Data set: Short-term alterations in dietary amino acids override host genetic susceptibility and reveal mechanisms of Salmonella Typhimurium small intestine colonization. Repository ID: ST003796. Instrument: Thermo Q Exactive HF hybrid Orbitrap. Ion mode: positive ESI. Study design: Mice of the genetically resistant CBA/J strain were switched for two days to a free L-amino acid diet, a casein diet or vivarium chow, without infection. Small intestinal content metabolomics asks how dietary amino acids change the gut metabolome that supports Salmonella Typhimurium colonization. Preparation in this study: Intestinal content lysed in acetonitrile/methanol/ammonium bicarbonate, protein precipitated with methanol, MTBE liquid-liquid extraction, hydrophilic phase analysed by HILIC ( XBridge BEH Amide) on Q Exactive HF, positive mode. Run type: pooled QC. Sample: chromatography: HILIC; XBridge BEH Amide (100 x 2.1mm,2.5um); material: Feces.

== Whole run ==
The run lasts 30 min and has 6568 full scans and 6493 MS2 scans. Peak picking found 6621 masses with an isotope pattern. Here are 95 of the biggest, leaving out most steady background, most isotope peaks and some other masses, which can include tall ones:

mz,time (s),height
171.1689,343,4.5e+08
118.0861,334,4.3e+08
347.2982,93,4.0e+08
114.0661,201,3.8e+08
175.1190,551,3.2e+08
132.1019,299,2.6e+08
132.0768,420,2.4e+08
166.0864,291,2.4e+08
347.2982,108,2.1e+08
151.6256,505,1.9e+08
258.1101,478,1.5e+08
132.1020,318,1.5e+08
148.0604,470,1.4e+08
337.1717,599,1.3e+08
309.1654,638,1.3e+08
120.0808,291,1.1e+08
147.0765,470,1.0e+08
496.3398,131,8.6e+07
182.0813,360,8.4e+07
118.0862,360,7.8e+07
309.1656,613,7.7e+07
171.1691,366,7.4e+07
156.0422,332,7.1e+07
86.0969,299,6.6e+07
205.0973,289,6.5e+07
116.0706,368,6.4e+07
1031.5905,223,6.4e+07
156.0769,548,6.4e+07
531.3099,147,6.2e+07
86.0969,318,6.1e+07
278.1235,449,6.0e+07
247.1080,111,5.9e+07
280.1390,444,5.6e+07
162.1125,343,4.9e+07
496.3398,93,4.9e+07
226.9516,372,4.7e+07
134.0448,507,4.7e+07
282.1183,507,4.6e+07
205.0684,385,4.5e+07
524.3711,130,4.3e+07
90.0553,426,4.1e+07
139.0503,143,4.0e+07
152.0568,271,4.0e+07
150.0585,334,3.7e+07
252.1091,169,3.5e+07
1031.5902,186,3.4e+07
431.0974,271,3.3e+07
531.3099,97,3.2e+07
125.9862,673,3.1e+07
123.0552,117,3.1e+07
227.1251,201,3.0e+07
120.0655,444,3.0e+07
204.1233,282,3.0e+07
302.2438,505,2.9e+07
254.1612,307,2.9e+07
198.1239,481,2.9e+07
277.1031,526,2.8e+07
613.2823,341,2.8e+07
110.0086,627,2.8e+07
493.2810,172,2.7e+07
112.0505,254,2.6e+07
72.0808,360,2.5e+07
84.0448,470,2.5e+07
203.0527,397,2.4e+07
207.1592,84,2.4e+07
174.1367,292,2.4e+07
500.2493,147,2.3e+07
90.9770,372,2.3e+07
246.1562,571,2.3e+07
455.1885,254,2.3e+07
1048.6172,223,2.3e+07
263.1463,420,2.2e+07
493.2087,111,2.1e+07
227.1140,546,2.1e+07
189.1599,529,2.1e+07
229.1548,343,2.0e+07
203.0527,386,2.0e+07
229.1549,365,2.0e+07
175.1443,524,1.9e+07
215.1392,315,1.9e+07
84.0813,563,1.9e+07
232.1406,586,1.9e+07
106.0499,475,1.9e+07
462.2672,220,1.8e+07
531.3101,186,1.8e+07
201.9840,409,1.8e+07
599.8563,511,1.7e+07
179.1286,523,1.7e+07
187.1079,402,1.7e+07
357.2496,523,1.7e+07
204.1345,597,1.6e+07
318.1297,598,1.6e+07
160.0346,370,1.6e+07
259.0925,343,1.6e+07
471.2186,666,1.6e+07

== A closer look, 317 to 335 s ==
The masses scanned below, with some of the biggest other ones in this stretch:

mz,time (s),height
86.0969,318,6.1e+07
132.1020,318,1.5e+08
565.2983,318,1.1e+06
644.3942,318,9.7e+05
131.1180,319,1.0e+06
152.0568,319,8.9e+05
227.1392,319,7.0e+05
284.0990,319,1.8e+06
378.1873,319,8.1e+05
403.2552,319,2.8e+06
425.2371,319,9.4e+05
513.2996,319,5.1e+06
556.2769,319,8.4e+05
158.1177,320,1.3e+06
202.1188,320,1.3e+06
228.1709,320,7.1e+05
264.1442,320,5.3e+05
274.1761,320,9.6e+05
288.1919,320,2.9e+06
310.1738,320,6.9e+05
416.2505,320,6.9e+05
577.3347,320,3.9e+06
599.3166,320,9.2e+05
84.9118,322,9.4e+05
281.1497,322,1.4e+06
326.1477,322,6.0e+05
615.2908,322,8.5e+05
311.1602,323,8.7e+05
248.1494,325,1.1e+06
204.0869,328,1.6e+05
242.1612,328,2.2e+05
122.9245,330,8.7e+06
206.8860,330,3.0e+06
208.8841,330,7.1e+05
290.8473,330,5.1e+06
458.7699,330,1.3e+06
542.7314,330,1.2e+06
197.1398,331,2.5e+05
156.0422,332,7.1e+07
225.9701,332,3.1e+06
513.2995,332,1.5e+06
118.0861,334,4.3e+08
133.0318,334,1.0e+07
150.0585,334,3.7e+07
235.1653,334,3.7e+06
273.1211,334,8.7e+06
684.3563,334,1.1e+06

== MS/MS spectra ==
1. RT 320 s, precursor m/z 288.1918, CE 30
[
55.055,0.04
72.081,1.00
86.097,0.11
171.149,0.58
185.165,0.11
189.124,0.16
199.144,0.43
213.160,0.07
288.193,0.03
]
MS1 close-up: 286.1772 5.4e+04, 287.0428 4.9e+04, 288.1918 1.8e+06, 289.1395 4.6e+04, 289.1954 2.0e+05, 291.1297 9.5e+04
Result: Ion C13H26N3O4+, likely [M+H]+ of C13H25N3O4; structure open. Likely class: Polypeptides.
Chance of each structure for C13H25N3O4 [M+H]+:
27% Val-Val-Ala, CC(NC(=O)C(NC(=O)C(N)C(C)C)C(C)C)C(=O)O
7% Val-Ala-Val, CC(NC(=O)C(N)C(C)C)C(=O)NC(C(=O)O)C(C)C
66% not listed
Assigned peaks:
72.081: C4H10N+
86.097: C5H12N+
171.149: C9H19N2O+
185.165: C10H21N2O+
189.124: C8H17N2O3+ loss of C5H9NO
199.144: C10H19N2O2+ loss of C3H7NO2
213.160: C11H21N2O2+ loss of C2H5NO2
288.193: C13H26N3O4+ precursor

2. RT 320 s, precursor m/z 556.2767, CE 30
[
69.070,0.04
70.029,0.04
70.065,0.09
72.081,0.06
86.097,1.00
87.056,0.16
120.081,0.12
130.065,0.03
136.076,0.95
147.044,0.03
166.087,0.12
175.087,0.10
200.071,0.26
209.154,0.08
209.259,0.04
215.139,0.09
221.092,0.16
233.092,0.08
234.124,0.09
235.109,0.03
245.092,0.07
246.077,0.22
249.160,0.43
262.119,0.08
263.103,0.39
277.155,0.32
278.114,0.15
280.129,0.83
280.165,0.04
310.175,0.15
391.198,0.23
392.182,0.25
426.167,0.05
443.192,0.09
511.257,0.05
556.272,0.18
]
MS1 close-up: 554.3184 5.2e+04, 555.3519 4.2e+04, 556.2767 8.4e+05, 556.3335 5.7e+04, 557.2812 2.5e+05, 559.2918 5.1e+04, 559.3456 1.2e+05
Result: Ion C28H38N5O7+, likely [M+H]+ of C28H37N5O7; structure open.
Chance of each structure for C28H37N5O7 [M+H]+:
12% CCC(C)C(N)C(=O)NC(Cc1ccc(O)cc1)C(=O)NC(CC(N)=O)C(=O)NC(Cc1ccccc1)C(=O)O (in silico)
88% not listed
Assigned peaks:
70.065: C4H8N+
72.081: C4H10N+
86.097: C5H12N+
87.056: C3H7N2O+
120.081: C8H10N+
136.076: C8H10NO+
166.087: C9H12NO2+
175.087: C10H11N2O+
200.071: C12H10NO2+
209.154: C13H21O2+
215.139: C10H19N2O3+
221.092: C11H13N2O3+
233.092: C12H13N2O3+
234.124: C12H16N3O2+
245.092: C13H13N2O3+
246.077: C13H12NO4+
249.160: C14H21N2O2+
262.119: C13H16N3O3+
263.103: C13H15N2O4+
277.155: C15H21N2O3+
278.114: C13H16N3O4+
280.129: C13H18N3O4+
391.198: C19H27N4O5+
392.182: C19H26N3O6+
426.167: C22H24N3O6+
443.192: C22H27N4O6+
511.257: C27H35N4O6+ loss of CH3NO
556.272: C28H38N5O7+ precursor

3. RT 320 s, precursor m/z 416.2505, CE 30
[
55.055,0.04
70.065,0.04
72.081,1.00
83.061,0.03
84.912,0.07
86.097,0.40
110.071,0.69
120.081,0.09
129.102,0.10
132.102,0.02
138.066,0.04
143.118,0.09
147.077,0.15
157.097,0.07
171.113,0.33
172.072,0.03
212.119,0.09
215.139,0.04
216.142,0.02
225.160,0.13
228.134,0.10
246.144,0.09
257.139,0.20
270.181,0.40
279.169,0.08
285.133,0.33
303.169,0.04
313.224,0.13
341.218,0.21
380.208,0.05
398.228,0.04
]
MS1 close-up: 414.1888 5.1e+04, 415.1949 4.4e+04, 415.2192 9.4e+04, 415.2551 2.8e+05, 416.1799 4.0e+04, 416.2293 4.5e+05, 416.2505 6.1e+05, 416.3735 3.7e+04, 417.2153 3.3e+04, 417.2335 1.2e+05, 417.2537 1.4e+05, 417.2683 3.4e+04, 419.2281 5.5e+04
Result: Ion C18H34N5O6+, likely [M+H]+ of C18H33N5O6; structure open. Likely class: Polypeptides.
Chance of each structure for C18H33N5O6 [M+H]+:
9% CCC(C)C(N)C(=O)NCC(=O)NC(C(=O)NC(C)C(=O)NCC(=O)O)C(C)C
9% CC(C)CC(N)C(=O)NCC(=O)NC(C(=O)NC(C)C(=O)NCC(=O)O)C(C)C (in silico)
82% not listed
Assigned peaks:
55.055: C4H7+
72.081: C4H10N+
86.097: C5H12N+
110.071: C5H8N3+
120.081: C8H10N+
129.102: C6H13N2O+
143.118: C7H15N2O+
147.077: C5H11N2O3+
157.097: C7H13N2O2+
171.113: C8H15N2O2+
212.119: C13H14N3+
225.160: C12H21N2O2+
228.134: C10H18N3O3+
246.144: C10H20N3O4+
257.139: C13H21O5+
270.181: C13H24N3O3+
285.133: C12H19N3O5+•
313.224: C15H29N4O3+
341.218: C16H29N4O4+ loss of C2H5NO2

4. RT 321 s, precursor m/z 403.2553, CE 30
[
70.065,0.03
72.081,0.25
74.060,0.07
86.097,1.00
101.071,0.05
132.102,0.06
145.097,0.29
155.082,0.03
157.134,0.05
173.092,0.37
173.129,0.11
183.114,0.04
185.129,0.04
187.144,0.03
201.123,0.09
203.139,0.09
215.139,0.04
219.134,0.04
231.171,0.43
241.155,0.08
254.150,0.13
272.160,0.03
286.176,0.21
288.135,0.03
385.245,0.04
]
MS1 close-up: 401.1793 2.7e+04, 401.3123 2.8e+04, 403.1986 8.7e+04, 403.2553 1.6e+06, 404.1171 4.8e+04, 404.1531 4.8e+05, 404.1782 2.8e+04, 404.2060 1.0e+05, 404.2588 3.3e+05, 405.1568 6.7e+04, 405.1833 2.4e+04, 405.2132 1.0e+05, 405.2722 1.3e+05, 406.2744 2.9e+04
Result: Ion C18H35N4O6+, likely [M+H]+ of C18H34N4O6; structure open.
Assigned peaks:
72.081: C4H10N+
74.060: C3H8NO+
86.097: C5H12N+
101.071: C4H9N2O+
132.102: C6H14NO2+
145.097: C6H13N2O2+
157.134: C8H17N2O+
173.092: C7H13N2O3+
173.129: C8H17N2O2+
183.114: C9H15N2O2+
185.129: C9H17N2O2+
201.123: C9H17N2O3+
203.139: C9H19N2O3+
231.171: C11H23N2O3+
241.155: C12H21N2O3+
254.150: C12H20N3O3+
286.176: C13H24N3O4+

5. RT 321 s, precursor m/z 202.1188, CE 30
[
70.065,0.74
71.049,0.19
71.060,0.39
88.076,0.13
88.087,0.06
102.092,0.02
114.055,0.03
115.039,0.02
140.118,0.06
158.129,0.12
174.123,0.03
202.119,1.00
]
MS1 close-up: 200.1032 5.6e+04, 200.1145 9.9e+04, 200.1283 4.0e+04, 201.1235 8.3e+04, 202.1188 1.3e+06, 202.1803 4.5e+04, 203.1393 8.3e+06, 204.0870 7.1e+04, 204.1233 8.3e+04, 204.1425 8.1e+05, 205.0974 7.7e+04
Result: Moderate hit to 2-Oxo-5-(3,3-dimethylguanidine-1-yl)pentanoic acid, CN(C)C(=N)NCCCC(=O)C(=O)O; C8H15N3O3 as [M+H]+. The formula is firmer than the structure.
Assigned peaks:
70.065: C4H8N+
71.060: C3H7N2+
88.087: C3H10N3+
114.055: C5H8NO2+ loss of C3H8N2O
115.039: C5H7O3+ loss of C3H9N3
140.118: C7H14N3+ loss of CH2O3
158.129: C7H16N3O+ loss of CO2
174.123: C7H16N3O2+ loss of CO
202.119: C8H16N3O3+ precursor

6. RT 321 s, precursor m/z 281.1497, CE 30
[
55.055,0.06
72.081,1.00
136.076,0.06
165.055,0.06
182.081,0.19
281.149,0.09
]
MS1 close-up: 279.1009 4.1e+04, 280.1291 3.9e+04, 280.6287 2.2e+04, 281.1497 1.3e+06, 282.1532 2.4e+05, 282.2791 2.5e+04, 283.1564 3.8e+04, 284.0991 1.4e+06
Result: Val-Tyr, C14H20N2O4, [M+H]+, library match (level 2). SMILES CC(C)C(N)C(=O)NC(Cc1ccc(O)cc1)C(=O)O. (Organic acids and derivatives / Carboxylic acids and derivatives).
Assigned peaks:
55.055: C4H7+
72.081: C4H10N+ valine immonium
136.076: C8H10NO+ tyrosine immonium
165.055: C9H9O3+
182.081: C9H12NO3+ loss of C5H9NO
281.149: C14H21N2O4+ precursor

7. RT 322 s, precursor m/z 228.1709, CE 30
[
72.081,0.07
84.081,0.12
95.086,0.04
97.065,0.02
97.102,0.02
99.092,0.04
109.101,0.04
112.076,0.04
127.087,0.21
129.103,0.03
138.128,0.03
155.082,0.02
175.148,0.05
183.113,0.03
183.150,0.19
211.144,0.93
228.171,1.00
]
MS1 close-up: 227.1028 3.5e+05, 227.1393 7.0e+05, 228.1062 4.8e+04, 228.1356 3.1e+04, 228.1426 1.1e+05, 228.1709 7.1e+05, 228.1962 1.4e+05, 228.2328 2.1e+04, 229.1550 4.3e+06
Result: Ion C11H22N3O2+, likely [M+H]+ of C11H21N3O2; structure open.
Chance of each structure for C11H21N3O2 [M+H]+:
18% 3-(4-aminobutyl)-6-propan-2-ylpiperazine-2,5-dione, CC(C)C1NC(=O)C(CCCCN)NC1=O (in silico)
82% not listed
Assigned peaks:
72.081: C4H10N+
84.081: C5H10N+
95.086: C7H11+
99.092: C5H11N2+
112.076: C6H10NO+
127.087: C6H11N2O+
183.150: C10H19N2O+ loss of CH3NO
211.144: C11H19N2O2+ loss of NH3
228.171: C11H22N3O2+ precursor

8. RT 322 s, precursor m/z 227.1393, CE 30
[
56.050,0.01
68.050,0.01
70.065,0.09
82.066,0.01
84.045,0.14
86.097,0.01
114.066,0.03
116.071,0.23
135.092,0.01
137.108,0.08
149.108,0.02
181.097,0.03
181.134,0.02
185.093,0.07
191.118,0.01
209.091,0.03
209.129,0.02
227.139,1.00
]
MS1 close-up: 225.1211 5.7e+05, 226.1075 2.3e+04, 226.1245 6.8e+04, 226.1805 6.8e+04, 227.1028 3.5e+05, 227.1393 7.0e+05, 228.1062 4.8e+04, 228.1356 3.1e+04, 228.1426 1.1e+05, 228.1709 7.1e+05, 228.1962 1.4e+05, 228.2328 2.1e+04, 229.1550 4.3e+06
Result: Ion C11H19N2O3+, likely [M+H]+ of C11H18N2O3; structure open. Likely class: Carboxylic acids and derivatives.
Assigned peaks:
68.050: C4H6N+
70.065: C4H8N+
82.066: C5H8N+
84.045: C4H6NO+
86.097: C5H12N+
116.071: C5H10NO2+
135.092: C8H11N2+ loss of C3H8O3
137.108: C8H13N2+ loss of C3H6O3
149.108: C9H13N2+ loss of C2H6O3
181.097: C9H13N2O2+ loss of C2H6O
181.134: C10H17N2O+ loss of CH2O2
185.093: C8H13N2O3+ loss of C3H6
209.129: C11H17N2O2+ loss of H2O
227.139: C11H19N2O3+ precursor

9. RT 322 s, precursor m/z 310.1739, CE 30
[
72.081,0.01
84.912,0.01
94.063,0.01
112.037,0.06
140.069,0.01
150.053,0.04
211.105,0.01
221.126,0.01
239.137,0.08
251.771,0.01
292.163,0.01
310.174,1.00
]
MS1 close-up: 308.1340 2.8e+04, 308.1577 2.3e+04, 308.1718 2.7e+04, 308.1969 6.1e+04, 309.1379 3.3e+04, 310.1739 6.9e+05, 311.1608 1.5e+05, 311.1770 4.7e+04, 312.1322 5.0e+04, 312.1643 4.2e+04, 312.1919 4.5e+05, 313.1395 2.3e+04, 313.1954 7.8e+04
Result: Elutes with scan 1, and together they fit one molecule, C13H25N3O4, as [M+H]+ there and [M+Na]+ here. Tentatively Val-Val-Ala, CC(NC(=O)C(NC(=O)C(N)C(C)C)C(C)C)C(=O)O or a related isomer (C13H25N3O4, [M+Na]+).
Assigned peaks:
72.081: C4H10N+
94.063: C4H9NNa+
112.037: C3H7NNaO2+
140.069: C5H11NNaO2+
150.053: C6H9NNaO2+
211.105: C8H16N2NaO3+ loss of C5H9NO
221.126: C10H18N2NaO2+ loss of C3H7NO2
239.137: C10H20N2NaO3+ loss of C3H5NO
292.163: C13H23N3NaO3+ loss of H2O
310.174: C13H25N3NaO4+ precursor

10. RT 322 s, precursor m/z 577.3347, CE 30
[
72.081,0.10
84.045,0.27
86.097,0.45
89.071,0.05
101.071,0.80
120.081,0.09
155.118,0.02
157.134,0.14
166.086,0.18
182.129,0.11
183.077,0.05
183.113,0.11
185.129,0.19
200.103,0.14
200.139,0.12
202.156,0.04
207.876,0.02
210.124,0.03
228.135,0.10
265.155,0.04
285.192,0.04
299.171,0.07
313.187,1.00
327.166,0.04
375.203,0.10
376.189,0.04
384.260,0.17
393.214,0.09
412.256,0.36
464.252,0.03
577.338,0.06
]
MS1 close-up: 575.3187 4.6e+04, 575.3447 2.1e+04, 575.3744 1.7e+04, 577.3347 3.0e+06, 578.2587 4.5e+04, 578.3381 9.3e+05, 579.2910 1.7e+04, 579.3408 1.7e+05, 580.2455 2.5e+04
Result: Ion C28H45N6O7+, likely [M+H]+ of C28H44N6O7; structure open. Likely class: Carboxylic acids and derivatives.
Chance of each structure for C28H44N6O7 [M+H]+:
20% CCC(C)C(N)C(=O)NC(C)C(=O)NC(CCC(N)=O)C(=O)NC(C(=O)NC(Cc1ccccc1)C(=O)O)C(C)C (in silico)
80% not listed
Assigned peaks:
72.081: C4H10N+
84.045: C4H6NO+
86.097: C5H12N+
89.071: C3H9N2O+
101.071: C4H9N2O+
120.081: C8H10N+
157.134: C8H17N2O+
166.086: C9H12NO2+
182.129: C9H16N3O+
183.077: C8H11N2O3+
183.113: C9H15N2O2+
185.129: C9H17N2O2+
200.103: C8H14N3O3+
200.139: C9H18N3O2+
228.135: C10H18N3O3+
265.155: C14H21N2O3+
299.171: C13H23N4O4+
313.187: C14H25N4O4+
375.203: C19H27N4O4+
384.260: C18H34N5O4+
393.214: C19H29N4O5+
412.256: C19H34N5O5+
577.338: C28H45N6O7+ precursor

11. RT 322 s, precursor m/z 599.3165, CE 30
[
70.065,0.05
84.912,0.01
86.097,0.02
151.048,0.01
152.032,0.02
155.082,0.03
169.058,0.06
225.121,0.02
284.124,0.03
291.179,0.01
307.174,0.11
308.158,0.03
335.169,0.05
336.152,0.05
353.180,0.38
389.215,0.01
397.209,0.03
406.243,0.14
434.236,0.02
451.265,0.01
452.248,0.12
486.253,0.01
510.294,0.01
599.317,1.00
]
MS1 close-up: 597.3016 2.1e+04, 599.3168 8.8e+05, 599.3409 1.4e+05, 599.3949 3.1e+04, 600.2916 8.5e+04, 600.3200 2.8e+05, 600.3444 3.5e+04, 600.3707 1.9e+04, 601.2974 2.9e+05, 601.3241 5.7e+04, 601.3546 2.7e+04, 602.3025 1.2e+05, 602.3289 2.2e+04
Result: Appears at about the same time as scan 10, and the two masses fit one molecule, C28H44N6O7, as [M+H]+ there and [M+Na]+ here. The ion is then C28H44N6NaO7+.
Assigned peaks:
70.065: C4H8N+
86.097: C5H12N+
152.032: C5H7NNaO3+
155.082: C7H11N2O2+
169.058: C5H10N2NaO3+
225.121: C9H18N2NaO3+
284.124: C12H18N3O5+
307.174: C13H24N4NaO3+
308.158: C13H23N3NaO4+
335.169: C14H24N4NaO4+
336.152: C11H22N5O7+
353.180: C14H26N4NaO5+
397.209: C18H29N4O6+
406.243: C18H33N5NaO4+
452.248: C19H35N5NaO6+
599.317: C28H44N6NaO7+ precursor

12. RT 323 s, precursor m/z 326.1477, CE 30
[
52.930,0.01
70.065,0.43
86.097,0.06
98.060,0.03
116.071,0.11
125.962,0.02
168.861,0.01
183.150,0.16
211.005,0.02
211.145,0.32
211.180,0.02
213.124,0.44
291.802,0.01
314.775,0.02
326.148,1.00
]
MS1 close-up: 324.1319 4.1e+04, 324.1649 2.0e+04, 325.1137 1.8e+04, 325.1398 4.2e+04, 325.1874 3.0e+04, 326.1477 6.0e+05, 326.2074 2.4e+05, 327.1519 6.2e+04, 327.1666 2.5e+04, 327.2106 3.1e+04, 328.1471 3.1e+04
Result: Comes out with scan 9, and the two masses fit one molecule, C13H25N3O4, as [M+Na]+ there and [M+K]+ here. From this scan alone: Tentatively Ile-Gly-Val, CCC(C)C(N)C(=O)NCC(=O)NC(C(=O)O)C(C)C or a related isomer (C13H25N3O4, [M+K]+). Likely class: Polypeptides. Another ion of the same compound would help confirm this.
Assigned peaks:
70.065: C4H8N+
86.097: C5H12N+
98.060: C5H8NO+
116.071: C5H10NO2+
183.150: C10H19N2O+
211.145: C11H19N2O2+
213.124: C10H17N2O3+
326.148: C13H25KN3O4+ precursor

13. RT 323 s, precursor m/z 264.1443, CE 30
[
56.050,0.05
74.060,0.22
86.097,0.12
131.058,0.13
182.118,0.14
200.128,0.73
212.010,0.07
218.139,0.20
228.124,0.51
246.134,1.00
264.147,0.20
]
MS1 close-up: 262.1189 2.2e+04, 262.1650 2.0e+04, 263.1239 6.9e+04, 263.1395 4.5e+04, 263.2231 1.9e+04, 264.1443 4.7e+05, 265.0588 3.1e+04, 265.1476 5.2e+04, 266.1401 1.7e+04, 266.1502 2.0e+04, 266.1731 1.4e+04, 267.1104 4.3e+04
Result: Ion C11H22NO6+, likely [M+H]+ of C11H21NO6; structure open.
Chance of each structure for C11H21NO6 [M+H]+:
19% CC(C)CC(NCC(=O)C(O)C(O)CO)C(=O)O
11% CC(C)CC(NCC1(O)OCC(O)C1O)C(=O)O (in silico)
4% CCC(C)C(NCC(=O)C(O)C(O)CO)C(=O)O
66% not listed
Assigned peaks:
56.050: C3H6N+
74.060: C3H8NO+
86.097: C5H12N+
182.118: C10H16NO2+
200.128: C10H18NO3+ loss of CH2O2 + H2O
218.139: C10H20NO4+ loss of CH2O2
228.124: C11H18NO4+ loss of 2 H2O
246.134: C11H20NO5+ loss of H2O
264.147: C11H22NO6+ precursor

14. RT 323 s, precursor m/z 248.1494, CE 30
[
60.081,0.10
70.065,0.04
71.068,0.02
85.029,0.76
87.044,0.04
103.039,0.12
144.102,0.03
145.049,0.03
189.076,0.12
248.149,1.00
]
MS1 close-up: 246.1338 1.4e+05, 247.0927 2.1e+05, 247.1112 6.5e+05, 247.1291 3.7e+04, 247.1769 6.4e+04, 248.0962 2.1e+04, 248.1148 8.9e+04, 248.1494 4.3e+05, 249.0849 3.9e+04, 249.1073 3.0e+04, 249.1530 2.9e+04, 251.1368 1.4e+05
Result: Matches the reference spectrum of CAR 4:0;O: C11H21NO5, ion [M+H]+. Belongs to acylcarnitine.
Assigned peaks:
60.081: C3H10N+
85.029: C4H5O2+
103.039: C4H7O3+
144.102: C7H14NO2+
189.076: C8H13O5+ loss of C3H9N
248.149: C11H22NO5+ precursor

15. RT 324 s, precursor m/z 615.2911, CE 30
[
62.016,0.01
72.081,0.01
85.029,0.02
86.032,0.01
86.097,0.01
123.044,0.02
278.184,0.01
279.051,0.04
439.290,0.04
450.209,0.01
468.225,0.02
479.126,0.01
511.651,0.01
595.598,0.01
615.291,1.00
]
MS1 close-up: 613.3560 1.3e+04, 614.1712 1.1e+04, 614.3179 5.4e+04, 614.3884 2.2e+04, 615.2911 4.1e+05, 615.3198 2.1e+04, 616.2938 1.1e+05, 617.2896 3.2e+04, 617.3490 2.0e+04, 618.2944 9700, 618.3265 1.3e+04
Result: Appears at about the same time as scan 10, and the two masses fit one molecule, C28H44N6O7, as [M+H]+ there and [M+K]+ here. Going by this scan only: Ion C31H40N6NaO6+, likely [M+Na]+ of C31H40N6O6; structure open. A better scan would help confirm this.
Assigned peaks:
72.081: C4H10N+
85.029: C4H5O2+
86.097: C5H12N+
123.044: C7H7O2+
278.184: C13H25N3NaO2+
468.225: C24H30N5O5+
615.291: C31H40N6NaO6+ precursor

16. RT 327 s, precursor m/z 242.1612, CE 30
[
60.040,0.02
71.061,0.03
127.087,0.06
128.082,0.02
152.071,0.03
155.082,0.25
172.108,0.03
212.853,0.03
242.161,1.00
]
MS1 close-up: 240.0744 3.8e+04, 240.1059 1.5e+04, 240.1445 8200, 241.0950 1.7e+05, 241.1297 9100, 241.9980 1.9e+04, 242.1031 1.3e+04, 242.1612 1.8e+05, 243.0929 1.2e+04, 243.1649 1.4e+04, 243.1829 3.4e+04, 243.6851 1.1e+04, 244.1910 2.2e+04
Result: Candidate ion formulas, none certain: C10H20N5O2+, score 0.85. If right, neutral C10H19N5O2, [M+H]+. Assuming C10H20N5O2+: fragment formulas: 172.108 C7H14N3O2+, 155.082 C7H11N2O2+, 152.071 C8H10NO2+, 128.082 C5H10N3O+, 127.087 C6H11N2O+, 71.061 C3H7N2+.

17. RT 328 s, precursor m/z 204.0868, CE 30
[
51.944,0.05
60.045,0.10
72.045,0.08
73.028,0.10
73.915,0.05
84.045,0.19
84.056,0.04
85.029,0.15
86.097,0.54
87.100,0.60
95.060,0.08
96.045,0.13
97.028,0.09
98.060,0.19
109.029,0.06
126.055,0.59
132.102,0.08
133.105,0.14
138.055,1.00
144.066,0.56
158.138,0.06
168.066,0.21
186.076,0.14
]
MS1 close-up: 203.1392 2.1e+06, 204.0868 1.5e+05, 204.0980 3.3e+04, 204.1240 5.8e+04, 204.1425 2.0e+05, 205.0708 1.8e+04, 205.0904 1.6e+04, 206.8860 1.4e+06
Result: Tentatively N-acetylglucosamine, CC(=O)NC1C(O)OC(CO)C(O)C1O or a related isomer (C8H15NO6, [M+H-H2O]+). Likely class: Organooxygen compounds. The spectrum may be mixed.
Chance of each structure for C8H15NO6 [M+H-H2O]+:
11% N-acetylglucosamine, CC(=O)NC1C(O)OC(CO)C(O)C1O
10% N-Acetyl-D-Mannosamine, CC(=O)NC(C=O)C(O)C(O)C(O)CO
79% not listed
Assigned peaks:
60.045: C2H6NO+
72.045: C3H6NO+
73.028: C3H5O2+
84.045: C4H6NO+
85.029: C4H5O2+
86.097: C5H12N+
96.045: C5H6NO+
97.028: C5H5O2+
98.060: C5H8NO+
109.029: C6H5O2+
126.055: C6H8NO2+ loss of C2H6O3
132.102: C6H14NO2+ loss of C2O3
138.055: C7H8NO2+
144.066: C6H10NO3+ loss of C2H4O2
168.066: C8H10NO3+ loss of 2 H2O
186.076: C8H12NO4+ loss of H2O

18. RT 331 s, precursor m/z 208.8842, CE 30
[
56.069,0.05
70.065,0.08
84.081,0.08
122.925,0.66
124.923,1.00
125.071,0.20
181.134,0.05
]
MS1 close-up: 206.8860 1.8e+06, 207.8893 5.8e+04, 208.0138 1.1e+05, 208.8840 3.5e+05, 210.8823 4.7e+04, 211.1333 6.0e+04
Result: No confident match or formula.

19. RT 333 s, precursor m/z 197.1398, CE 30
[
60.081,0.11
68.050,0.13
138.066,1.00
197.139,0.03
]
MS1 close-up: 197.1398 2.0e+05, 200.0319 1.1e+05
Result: Ion C9H17N4O+, likely [M+H]+ of C9H16N4O; structure open.
Assigned peaks:
60.081: C3H10N+
68.050: C4H6N+
138.066: C6H8N3O+ loss of C3H9N
197.139: C9H17N4O+ precursor

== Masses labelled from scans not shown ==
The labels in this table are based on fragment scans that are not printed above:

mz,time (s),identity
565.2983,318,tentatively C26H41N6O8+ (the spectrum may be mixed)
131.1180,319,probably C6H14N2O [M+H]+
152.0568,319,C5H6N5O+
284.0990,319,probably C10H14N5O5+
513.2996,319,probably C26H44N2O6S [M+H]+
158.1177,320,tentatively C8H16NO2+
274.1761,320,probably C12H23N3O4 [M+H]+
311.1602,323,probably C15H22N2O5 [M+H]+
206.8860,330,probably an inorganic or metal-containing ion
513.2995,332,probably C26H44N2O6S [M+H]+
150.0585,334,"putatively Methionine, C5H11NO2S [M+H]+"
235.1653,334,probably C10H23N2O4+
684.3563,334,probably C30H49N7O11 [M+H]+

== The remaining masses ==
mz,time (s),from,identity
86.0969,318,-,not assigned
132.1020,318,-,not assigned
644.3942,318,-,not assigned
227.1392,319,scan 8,probably C11H18N2O3 [M+H]+
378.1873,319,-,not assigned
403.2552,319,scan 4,probably C18H34N4O6 [M+H]+
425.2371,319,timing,probably [M+Na]+ of the molecule that gives 403.2552 (C18H34N4O6)
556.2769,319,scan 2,probably C28H37N5O7 [M+H]+
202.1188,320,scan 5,"tentatively 2-Oxo-5-(3,3-dimethylguanidine-1-yl)pentanoic acid or an isomer, C8H15N3O3 [M+H]+"
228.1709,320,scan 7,probably C11H21N3O2 [M+H]+
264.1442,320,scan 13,probably C11H21NO6 [M+H]+
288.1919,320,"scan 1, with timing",probably [M+H]+ of the molecule that gives 310.1738 (tentatively Val-Val-Ala or an isomer)
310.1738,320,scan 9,"tentatively Val-Val-Ala or an isomer, C13H25N3O4 [M+Na]+"
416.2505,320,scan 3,probably C18H33N5O6 [M+H]+
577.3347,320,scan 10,probably C28H44N6O7 [M+H]+
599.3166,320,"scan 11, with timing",probably [M+Na]+ of the molecule that gives 577.3347 (C28H44N6O7)
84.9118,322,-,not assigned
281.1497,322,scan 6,"putatively Val-Tyr, C14H20N2O4 [M+H]+"
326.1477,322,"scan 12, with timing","tentatively Ile-Gly-Val or an isomer, C13H25N3O4 [M+K]+, though it may just be [M+K]+ of the molecule that gives 310.1738 (tentatively Val-Val-Ala or an isomer)"
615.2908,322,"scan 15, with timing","probably C31H40N6O6 [M+Na]+, though it may just be [M+K]+ of the molecule that gives 577.3347 (C28H44N6O7)"
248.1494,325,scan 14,"putatively CAR 4:0;O, C11H21NO5 [M+H]+"
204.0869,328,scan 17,"tentatively N-acetylglucosamine or an isomer, C8H15NO6 [M+H-H2O]+ (the spectrum may be mixed)"
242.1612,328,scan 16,not assigned
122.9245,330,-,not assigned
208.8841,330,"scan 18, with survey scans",probably an isotope peak of 206.8860
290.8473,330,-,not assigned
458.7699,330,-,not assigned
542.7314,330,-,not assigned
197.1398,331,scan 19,probably C9H16N4O [M+H]+
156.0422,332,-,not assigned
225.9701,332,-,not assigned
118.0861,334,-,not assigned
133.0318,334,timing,probably [M+H-NH3]+ of the molecule that gives 150.0585 (putatively Methionine)
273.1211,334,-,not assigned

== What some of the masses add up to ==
- At 319 s, 2 masses probably come from one molecule, C18H34N4O6: 403.2552 [M+H]+ and 425.2371 [M+Na]+.
- At 320 s, 2 masses probably come from one molecule, tentatively Val-Val-Ala or an isomer (C13H25N3O4): 310.1738 [M+Na]+ and 288.1919 [M+H]+.
- At 320 s, 2 masses probably come from one molecule, C28H44N6O7: 577.3347 [M+H]+ and 599.3166 [M+Na]+.
- At 334 s, 2 masses probably come from one molecule, putatively Methionine (C5H11NO2S): 150.0585 [M+H]+ and 133.0318 [M+H-NH3]+.